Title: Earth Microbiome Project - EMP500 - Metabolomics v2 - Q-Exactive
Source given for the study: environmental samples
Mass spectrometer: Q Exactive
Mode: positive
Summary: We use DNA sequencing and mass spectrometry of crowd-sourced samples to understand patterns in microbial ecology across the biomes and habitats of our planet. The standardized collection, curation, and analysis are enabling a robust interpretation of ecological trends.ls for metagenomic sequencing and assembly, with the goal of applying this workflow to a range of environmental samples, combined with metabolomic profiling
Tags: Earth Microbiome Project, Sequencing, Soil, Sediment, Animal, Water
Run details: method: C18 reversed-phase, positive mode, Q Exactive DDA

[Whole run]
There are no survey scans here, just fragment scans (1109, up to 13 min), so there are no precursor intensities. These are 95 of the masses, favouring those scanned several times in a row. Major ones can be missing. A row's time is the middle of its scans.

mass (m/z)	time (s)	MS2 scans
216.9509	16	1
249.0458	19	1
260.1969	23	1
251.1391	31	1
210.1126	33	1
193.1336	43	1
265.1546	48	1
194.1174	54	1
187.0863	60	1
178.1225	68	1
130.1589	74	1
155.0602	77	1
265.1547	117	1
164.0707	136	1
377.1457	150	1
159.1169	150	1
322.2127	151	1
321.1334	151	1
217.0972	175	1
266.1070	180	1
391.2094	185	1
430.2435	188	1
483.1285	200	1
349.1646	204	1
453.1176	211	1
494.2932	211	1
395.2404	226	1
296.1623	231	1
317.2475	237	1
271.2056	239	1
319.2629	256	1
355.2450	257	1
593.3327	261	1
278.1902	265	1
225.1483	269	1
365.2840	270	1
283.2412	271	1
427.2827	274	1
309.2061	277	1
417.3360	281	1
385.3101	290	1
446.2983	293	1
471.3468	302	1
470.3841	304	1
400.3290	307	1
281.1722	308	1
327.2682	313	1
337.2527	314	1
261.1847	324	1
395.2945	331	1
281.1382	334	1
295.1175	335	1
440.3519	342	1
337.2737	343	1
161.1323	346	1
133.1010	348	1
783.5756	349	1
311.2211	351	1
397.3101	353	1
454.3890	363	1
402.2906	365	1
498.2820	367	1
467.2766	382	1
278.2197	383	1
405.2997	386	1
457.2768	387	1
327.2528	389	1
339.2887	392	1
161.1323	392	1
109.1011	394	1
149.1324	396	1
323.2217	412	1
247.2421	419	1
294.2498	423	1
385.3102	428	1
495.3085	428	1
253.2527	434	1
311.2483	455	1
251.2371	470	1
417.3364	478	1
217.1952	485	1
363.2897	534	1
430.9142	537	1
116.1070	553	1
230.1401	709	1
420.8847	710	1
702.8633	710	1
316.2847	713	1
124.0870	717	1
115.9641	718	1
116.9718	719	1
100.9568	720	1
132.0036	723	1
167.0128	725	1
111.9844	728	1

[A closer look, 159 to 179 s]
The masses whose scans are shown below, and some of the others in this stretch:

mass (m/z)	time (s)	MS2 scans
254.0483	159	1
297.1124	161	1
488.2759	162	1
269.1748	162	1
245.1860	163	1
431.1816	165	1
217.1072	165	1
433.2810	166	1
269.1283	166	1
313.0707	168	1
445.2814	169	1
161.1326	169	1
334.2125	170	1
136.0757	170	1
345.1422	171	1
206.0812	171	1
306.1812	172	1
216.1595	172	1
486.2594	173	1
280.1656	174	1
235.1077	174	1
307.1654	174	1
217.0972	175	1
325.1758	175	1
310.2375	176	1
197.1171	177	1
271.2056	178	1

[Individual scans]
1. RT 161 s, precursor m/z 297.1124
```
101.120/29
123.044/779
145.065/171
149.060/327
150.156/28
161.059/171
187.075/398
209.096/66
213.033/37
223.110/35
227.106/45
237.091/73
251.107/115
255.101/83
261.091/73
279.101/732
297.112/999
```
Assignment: The ion is C18H17O4+.
Annotated peaks: m/z 123.044 C7H7O2+ | m/z 145.065 C10H9O+ | m/z 149.060 C9H9O2+ | m/z 161.059 C10H9O2+ | m/z 187.075 C12H11O2+ | m/z 209.096 C15H13O+ (loss of C3H4O3) | m/z 227.106 C15H15O2+ (loss of C3H2O2) | m/z 237.091 C16H13O2+ (loss of C2H4O2) | m/z 251.107 C17H15O2+ (loss of CH2O2) | m/z 255.101 C16H15O3+ (loss of C2H2O) | m/z 261.091 C18H13O2+ (loss of 2 H2O) | m/z 279.101 C18H15O3+ (loss of H2O) | m/z 297.112 C18H17O4+ (precursor)

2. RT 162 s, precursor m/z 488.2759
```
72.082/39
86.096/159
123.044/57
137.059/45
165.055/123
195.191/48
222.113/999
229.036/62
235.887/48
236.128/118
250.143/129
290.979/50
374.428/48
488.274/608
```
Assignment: C26H38N3O6+; most likely C26H37N3O6 as [M+H]+. No structure assigned. Class: Phenols.
Ranked candidates for C26H37N3O6 [M+H]+: CN(CCCCNCCCNC(=O)CCc1ccc(O)c(O)c1)C(=O)CCc1ccc(O)c(O)c1 (in silico), p=11% | O=C(CCc1ccc(O)c(O)c1)NCCCCCNCCCNC(=O)CCc1ccc(O)c(O)c1 (in silico), p=8% | other, p=81%
Annotated peaks: m/z 86.096 C5H12N+ | m/z 123.044 C7H7O2+ | m/z 137.059 C8H9O2+ | m/z 165.055 C9H9O3+ | m/z 222.113 C12H16NO3+ | m/z 236.128 C13H18NO3+ | m/z 488.274 C26H38N3O6+ (precursor)

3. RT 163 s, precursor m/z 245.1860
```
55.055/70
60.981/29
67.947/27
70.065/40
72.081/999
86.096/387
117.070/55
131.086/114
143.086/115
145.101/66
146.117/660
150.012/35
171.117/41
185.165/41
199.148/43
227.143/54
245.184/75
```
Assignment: C12H25N2O3+; most likely C12H24N2O3 as [M+H]+. No structure assigned. Class: Carboxylic acids and derivatives.
Annotated peaks: m/z 55.055 C4H7+ | m/z 70.065 C4H8N+ | m/z 72.081 C4H10N+ | m/z 86.096 C5H12N+ | m/z 117.070 C9H9+ | m/z 131.086 C10H11+ | m/z 145.101 C11H13+ | m/z 146.117 C7H16NO2+ (loss of C5H9NO) | m/z 185.165 C10H21N2O+ (loss of C2H4O2) | m/z 245.184 C12H25N2O3+ (precursor)

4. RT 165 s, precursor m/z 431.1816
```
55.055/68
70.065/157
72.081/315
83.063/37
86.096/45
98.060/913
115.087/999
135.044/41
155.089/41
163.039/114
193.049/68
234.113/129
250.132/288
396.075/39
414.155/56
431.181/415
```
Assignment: Ion formula probably C22H27N2O7+.
Annotated peaks: m/z 55.055 C4H7+ | m/z 70.065 C4H8N+ | m/z 72.081 C4H10N+ | m/z 86.096 C5H12N+ | m/z 98.060 C5H8NO+ | m/z 115.087 C5H11N2O+ | m/z 135.044 C8H7O2+ | m/z 163.039 C9H7O3+ | m/z 193.049 C10H9O4+ | m/z 234.113 C13H16NO3+ | m/z 250.132 C13H18N2O3+• | m/z 414.155 C22H24NO7+ (loss of NH3) | m/z 431.181 C22H27N2O7+ (precursor)

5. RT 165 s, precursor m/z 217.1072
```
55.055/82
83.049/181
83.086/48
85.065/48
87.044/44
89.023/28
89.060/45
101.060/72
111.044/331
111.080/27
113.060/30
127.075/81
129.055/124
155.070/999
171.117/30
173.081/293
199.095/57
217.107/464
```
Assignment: The ion is C10H17O5+.
Annotated peaks: m/z 55.055 C4H7+ | m/z 83.049 C5H7O+ | m/z 83.086 C6H11+ | m/z 85.065 C5H9O+ | m/z 87.044 C4H7O2+ | m/z 89.060 C4H9O2+ | m/z 101.060 C5H9O2+ | m/z 111.044 C6H7O2+ | m/z 127.075 C7H11O2+ (loss of C3H6O3) | m/z 129.055 C6H9O3+ (loss of C4H8O2) | m/z 155.070 C8H11O3+ (loss of C2H6O2) | m/z 173.081 C8H13O4+ (loss of C2H4O) | m/z 199.095 C10H15O4+ (loss of H2O) | m/z 217.107 C10H17O5+ (precursor)

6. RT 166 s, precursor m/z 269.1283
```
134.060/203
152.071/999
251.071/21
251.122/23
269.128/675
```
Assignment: C16H17N2O2+; most likely C16H16N2O2 as [M+H]+. No structure assigned.
Annotated peaks: m/z 134.060 C8H8NO+ | m/z 152.071 C8H10NO2+ | m/z 269.128 C16H17N2O2+ (precursor)

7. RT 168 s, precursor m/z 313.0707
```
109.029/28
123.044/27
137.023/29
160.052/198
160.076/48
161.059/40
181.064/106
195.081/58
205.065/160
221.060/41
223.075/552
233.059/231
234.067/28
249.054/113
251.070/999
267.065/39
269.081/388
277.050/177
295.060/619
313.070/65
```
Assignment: C17H12O6, [M+H]+: 4-(3,4-dihydroxyphenyl)-6,7-dihydroxynaphthalene-2-carboxylic acid or an isomer (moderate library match). O=C(O)c1cc(-c2ccc(O)c(O)c2)c2cc(O)c(O)cc2c1. Compound class: Naphthalenes.
Annotated peaks: m/z 160.052 C10H8O2+• | m/z 161.059 C10H9O2+ | m/z 181.064 C13H9O+ | m/z 195.081 C14H11O+ | m/z 205.065 C15H9O+ | m/z 221.060 C15H9O2+ (loss of C2H4O4) | m/z 223.075 C15H11O2+ (loss of C2H2O4) | m/z 233.059 C16H9O2+ (loss of CH4O4) | m/z 249.054 C16H9O3+ (loss of CH2O2 + H2O) | m/z 251.070 C16H11O3+ (loss of CH2O3) | m/z 267.065 C16H11O4+ (loss of CH2O2) | m/z 269.081 C16H13O4+ (loss of CO2) | m/z 277.050 C17H9O4+ (loss of 2 H2O) | m/z 295.060 C17H11O5+ (loss of H2O) | m/z 313.070 C17H13O6+ (precursor)

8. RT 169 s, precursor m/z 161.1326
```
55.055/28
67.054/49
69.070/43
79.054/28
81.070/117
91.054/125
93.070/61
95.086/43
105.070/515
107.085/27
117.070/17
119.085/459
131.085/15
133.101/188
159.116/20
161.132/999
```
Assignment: The ion is C12H17+.
Annotated peaks: m/z 55.055 C4H7+ | m/z 67.054 C5H7+ (loss of C7H10) | m/z 69.070 C5H9+ (loss of C7H8) | m/z 79.054 C6H7+ (loss of C6H10) | m/z 81.070 C6H9+ (loss of C6H8) | m/z 91.054 C7H7+ (loss of C5H10) | m/z 93.070 C7H9+ (loss of C5H8) | m/z 95.086 C7H11+ (loss of C5H6) | m/z 105.070 C8H9+ (loss of C4H8) | m/z 107.085 C8H11+ (loss of C4H6) | m/z 119.085 C9H11+ (loss of C3H6) | m/z 133.101 C10H13+ (loss of C2H4) | m/z 161.132 C12H17+ (precursor)

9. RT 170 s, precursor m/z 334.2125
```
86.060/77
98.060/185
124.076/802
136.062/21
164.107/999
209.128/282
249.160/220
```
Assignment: C18H28N3O3+; most likely C18H27N3O3 as [M+H]+. No structure assigned.
Ranked candidates for C18H27N3O3 [M+H]+: O=C1CCCN1C=CCC(CCN1CCCC1=O)N1CCCC1=O (in silico), p=7% | O=C1CCCN1C1CC(N2CCCC2=O)CC(N2CCCC2=O)C1 (in silico), p=3% | other, p=90%
Annotated peaks: m/z 86.060 C4H8NO+ | m/z 98.060 C5H8NO+ | m/z 124.076 C7H10NO+ | m/z 164.107 C10H14NO+ | m/z 209.128 C11H17N2O2+ | m/z 249.160 C14H21N2O2+ (loss of C4H7NO)

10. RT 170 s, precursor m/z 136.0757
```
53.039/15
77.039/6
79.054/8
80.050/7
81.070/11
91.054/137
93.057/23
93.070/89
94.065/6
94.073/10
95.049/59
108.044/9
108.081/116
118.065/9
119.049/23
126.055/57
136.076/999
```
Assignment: The ion is C8H10NO+. Possibly formed in the source.
Annotated peaks: m/z 53.039 C4H5+ (loss of C4H5NO) | m/z 77.039 C6H5+ (loss of C2H5NO) | m/z 79.054 C6H7+ (loss of C2H3NO) | m/z 80.050 C5H6N+ (loss of C3H4O) | m/z 81.070 C6H9+ (loss of C2HNO) | m/z 91.054 C7H7+ (loss of CH3NO) | m/z 93.070 C7H9+ (loss of HNCO) | m/z 94.065 C6H8N+ (loss of C2H2O) | m/z 95.049 C6H7O+ (loss of C2H3N) | m/z 108.044 C6H6NO+ (loss of C2H4) | m/z 108.081 C7H10N+ (loss of CO) | m/z 118.065 C8H8N+ (loss of H2O) | m/z 119.049 C8H7O+ (loss of NH3) | m/z 136.076 C8H10NO+ (precursor)

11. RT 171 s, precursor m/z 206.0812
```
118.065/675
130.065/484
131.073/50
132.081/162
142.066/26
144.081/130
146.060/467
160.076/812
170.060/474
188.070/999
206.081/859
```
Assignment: [M+H]+, C11H11NO3, O=C(O)C(O)Cc1c[nH]c2ccccc12, Indolelactic acid [level 2]. Belongs to Indoles and derivatives.
Annotated peaks: m/z 118.065 C8H8N+ from *c1c[nH]c2ccccc12 | m/z 130.065 C9H8N+ indolylmethyl (quinolinium) | m/z 132.081 C9H10N+ from *Cc1c[nH]c2ccccc12 | m/z 142.066 C10H8N+ (loss of CH2O2 + H2O) | m/z 144.081 C10H10N+ (loss of CH2O3) | m/z 146.060 C9H8NO+ (loss of C2H4O2) | m/z 160.076 C10H10NO+ (loss of CH2O2) | m/z 170.060 C11H8NO+ (loss of 2 H2O) | m/z 188.070 C11H10NO2+ (loss of H2O) | m/z 206.081 C11H12NO3+ (precursor)

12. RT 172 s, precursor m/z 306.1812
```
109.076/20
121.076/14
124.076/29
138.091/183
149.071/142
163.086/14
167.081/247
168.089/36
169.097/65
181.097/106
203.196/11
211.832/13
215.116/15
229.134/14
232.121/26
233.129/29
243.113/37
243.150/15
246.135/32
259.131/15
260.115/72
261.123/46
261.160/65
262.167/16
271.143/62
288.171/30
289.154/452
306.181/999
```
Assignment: Ion formula probably C16H24N3O3+.
Annotated peaks: m/z 109.076 C6H9N2+ | m/z 124.076 C7H10NO+ | m/z 138.091 C8H12NO+ | m/z 149.071 C8H9N2O+ | m/z 167.081 C8H11N2O2+ | m/z 169.097 C8H13N2O2+ | m/z 181.097 C9H13N2O2+ | m/z 233.129 C13H17N2O2+ (loss of C3H7NO) | m/z 243.113 C14H15N2O2+ | m/z 260.115 C14H16N2O3+• | m/z 261.123 C14H17N2O3+ (loss of C2H7N) | m/z 261.160 C15H21N2O2+ (loss of CH3NO) | m/z 288.171 C16H22N3O2+ (loss of H2O) | m/z 289.154 C16H21N2O3+ (loss of NH3) | m/z 306.181 C16H24N3O3+ (precursor)

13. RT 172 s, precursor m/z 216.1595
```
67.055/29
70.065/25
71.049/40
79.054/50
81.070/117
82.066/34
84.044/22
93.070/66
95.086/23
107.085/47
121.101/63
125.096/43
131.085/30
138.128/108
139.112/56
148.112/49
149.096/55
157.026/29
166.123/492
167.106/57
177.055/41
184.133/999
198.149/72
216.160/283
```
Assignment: C11H22NO3+; most likely C11H21NO3 as [M+H]+. No structure assigned.
Annotated peaks: m/z 71.049 C4H7O+ | m/z 79.054 C6H7+ | m/z 81.070 C6H9+ | m/z 93.070 C7H9+ | m/z 107.085 C8H11+ | m/z 125.096 C8H13O+ (loss of C3H9NO2) | m/z 138.128 C9H16N+ (loss of C2H6O3) | m/z 139.112 C9H15O+ (loss of C2H7NO2) | m/z 148.112 C10H14N+ | m/z 149.096 C10H13O+ | m/z 166.123 C10H16NO+ | m/z 167.106 C10H15O2+ | m/z 184.133 C10H18NO2+ (loss of CH4O) | m/z 198.149 C11H20NO2+ (loss of H2O) | m/z 216.160 C11H22NO3+ (precursor)

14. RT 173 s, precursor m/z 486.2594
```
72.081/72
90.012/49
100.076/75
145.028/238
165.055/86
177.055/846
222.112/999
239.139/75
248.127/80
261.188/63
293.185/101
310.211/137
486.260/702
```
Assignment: C26H36N3O6+; most likely C26H35N3O6 as [M+H]+. No structure assigned. Class: Phenols.
Ranked candidates for C26H35N3O6 [M+H]+: COc1cc(C=CC(=O)NCCCCNCCCNC(=O)CCc2ccc(O)c(O)c2)ccc1O (in silico), p=17% | COc1cc(C=CC(=O)NCCCNCCCCNC(=O)CCc2ccc(O)c(O)c2)ccc1O (in silico), p=6% | other, p=77%
Annotated peaks: m/z 72.081 C4H10N+ | m/z 100.076 C5H10NO+ | m/z 145.028 C9H5O2+ | m/z 165.055 C9H9O3+ | m/z 177.055 C10H9O3+ | m/z 222.112 C12H16NO3+ | m/z 239.139 C12H19N2O3+ | m/z 248.127 C14H18NO3+ | m/z 293.185 C16H25N2O3+ | m/z 310.211 C16H28N3O3+ | m/z 486.260 C26H36N3O6+ (precursor)

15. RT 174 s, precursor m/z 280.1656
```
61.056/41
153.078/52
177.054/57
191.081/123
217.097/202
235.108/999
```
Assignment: Ion formula probably C14H22N3O3+.
Annotated peaks: m/z 177.054 C10H9O3+ | m/z 191.081 C10H11N2O2+ (loss of C4H11NO) | m/z 217.097 C12H13N2O2+ | m/z 235.108 C12H15N2O3+ (loss of C2H7N)

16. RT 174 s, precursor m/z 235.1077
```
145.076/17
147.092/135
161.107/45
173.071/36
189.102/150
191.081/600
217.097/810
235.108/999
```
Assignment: The ion is C12H15N2O3+.
Annotated peaks: m/z 147.092 C9H11N2+ (loss of C3H4O3) | m/z 161.107 C10H13N2+ (loss of C2H2O3) | m/z 173.071 C10H9N2O+ (loss of C2H6O2) | m/z 189.102 C11H13N2O+ (loss of CH2O2) | m/z 191.081 C10H11N2O2+ (loss of C2H4O) | m/z 217.097 C12H13N2O2+ (loss of H2O) | m/z 235.108 C12H15N2O3+ (precursor)

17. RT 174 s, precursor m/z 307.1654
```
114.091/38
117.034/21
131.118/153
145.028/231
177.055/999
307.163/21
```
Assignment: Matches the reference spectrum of N-(4-acetamidobutyl)-3-(4-hydroxy-3-methoxyphenyl)prop-2-enamide. Formula C16H22N2O4, ion [M+H]+, structure COc1cc(C=CC(=O)NCCCCNC(C)=O)ccc1O. Belongs to Phenylpropanoids and polyketides > Cinnamic acids and derivatives.
Annotated peaks: m/z 114.091 C6H12NO+ from *CCCCNC(C)=O | m/z 117.034 C8H5O+ | m/z 131.118 C6H15N2O+ from *NCCCCNC(C)=O | m/z 145.028 C9H5O2+ | m/z 177.055 C10H9O3+ feruloyl acylium | m/z 307.163 C16H23N2O4+ (precursor)

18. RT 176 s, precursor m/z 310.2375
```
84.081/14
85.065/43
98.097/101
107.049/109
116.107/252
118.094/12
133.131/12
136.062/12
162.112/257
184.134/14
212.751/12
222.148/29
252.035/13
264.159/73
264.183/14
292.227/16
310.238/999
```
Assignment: The ion is C18H32NO3+.
Annotated peaks: m/z 84.081 C5H10N+ | m/z 85.065 C5H9O+ | m/z 98.097 C6H12N+ | m/z 107.049 C7H7O+ | m/z 116.107 C6H14NO+ | m/z 162.112 C7H16NO3+ | m/z 184.134 C10H18NO2+ | m/z 222.148 C13H20NO2+ (loss of C5H12O) | m/z 292.227 C18H30NO2+ (loss of H2O) | m/z 310.238 C18H32NO3+ (precursor)

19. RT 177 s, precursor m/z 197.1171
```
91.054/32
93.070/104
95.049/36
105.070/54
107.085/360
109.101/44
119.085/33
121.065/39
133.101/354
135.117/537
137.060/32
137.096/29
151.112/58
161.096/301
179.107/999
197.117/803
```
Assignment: C11H16O3, seen as [M+H]+. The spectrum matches Loliolide, CC1(C)CC(O)CC2(C)OC(=O)C=C12 (MSI level 2).
Annotated peaks: m/z 91.054 C7H7+ | m/z 93.070 C7H9+ | m/z 95.049 C6H7O+ | m/z 105.070 C8H9+ (loss of C3H8O3) | m/z 107.085 C8H11+ (loss of C3H6O3) | m/z 109.101 C8H13+ (loss of C3H4O3) | m/z 119.085 C9H11+ (loss of C2H6O3) | m/z 121.065 C8H9O+ (loss of C3H8O2) | m/z 133.101 C10H13+ (loss of CH2O2 + H2O) | m/z 135.117 C10H15+ (loss of CH2O3) | m/z 137.060 C8H9O2+ (loss of C3H8O) | m/z 137.096 C9H13O+ (loss of C2H4O2) | m/z 151.112 C10H15O+ (loss of CH2O2) | m/z 161.096 C11H13O+ (loss of 2 H2O) | m/z 179.107 C11H15O2+ (loss of H2O) | m/z 197.117 C11H17O3+ (precursor)

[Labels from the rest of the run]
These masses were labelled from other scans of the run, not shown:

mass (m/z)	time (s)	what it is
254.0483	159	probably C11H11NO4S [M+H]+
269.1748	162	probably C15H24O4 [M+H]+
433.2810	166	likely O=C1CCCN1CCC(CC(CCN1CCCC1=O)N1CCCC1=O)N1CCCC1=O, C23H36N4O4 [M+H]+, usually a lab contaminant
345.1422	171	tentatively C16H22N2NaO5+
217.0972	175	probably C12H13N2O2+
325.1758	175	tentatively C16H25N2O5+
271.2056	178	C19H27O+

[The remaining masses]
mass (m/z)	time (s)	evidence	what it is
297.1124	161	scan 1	C18H17O4+
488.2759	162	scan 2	probably C26H37N3O6 [M+H]+
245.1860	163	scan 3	probably C12H24N2O3 [M+H]+
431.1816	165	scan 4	tentatively C22H27N2O7+
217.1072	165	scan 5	C10H17O5+
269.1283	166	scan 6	probably C16H16N2O2 [M+H]+
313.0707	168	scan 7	tentatively 4-(3,4-dihydroxyphenyl)-6,7-dihydroxynaphthalene-2-carboxylic acid or an isomer, C17H12O6 [M+H]+
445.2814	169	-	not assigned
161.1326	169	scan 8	C12H17+
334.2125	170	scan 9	probably C18H27N3O3 [M+H]+
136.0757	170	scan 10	C8H10NO+
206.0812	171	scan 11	putatively Indolelactic acid, C11H11NO3 [M+H]+
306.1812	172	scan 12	tentatively C16H24N3O3+
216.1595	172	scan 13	probably C11H21NO3 [M+H]+
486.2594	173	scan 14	probably C26H35N3O6 [M+H]+
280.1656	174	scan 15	tentatively C14H22N3O3+
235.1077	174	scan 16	C12H15N2O3+
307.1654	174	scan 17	putatively N-(4-acetamidobutyl)-3-(4-hydroxy-3-methoxyphenyl)prop-2-enamide, C16H22N2O4 [M+H]+
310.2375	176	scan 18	C18H32NO3+
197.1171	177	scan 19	putatively Loliolide, C11H16O3 [M+H]+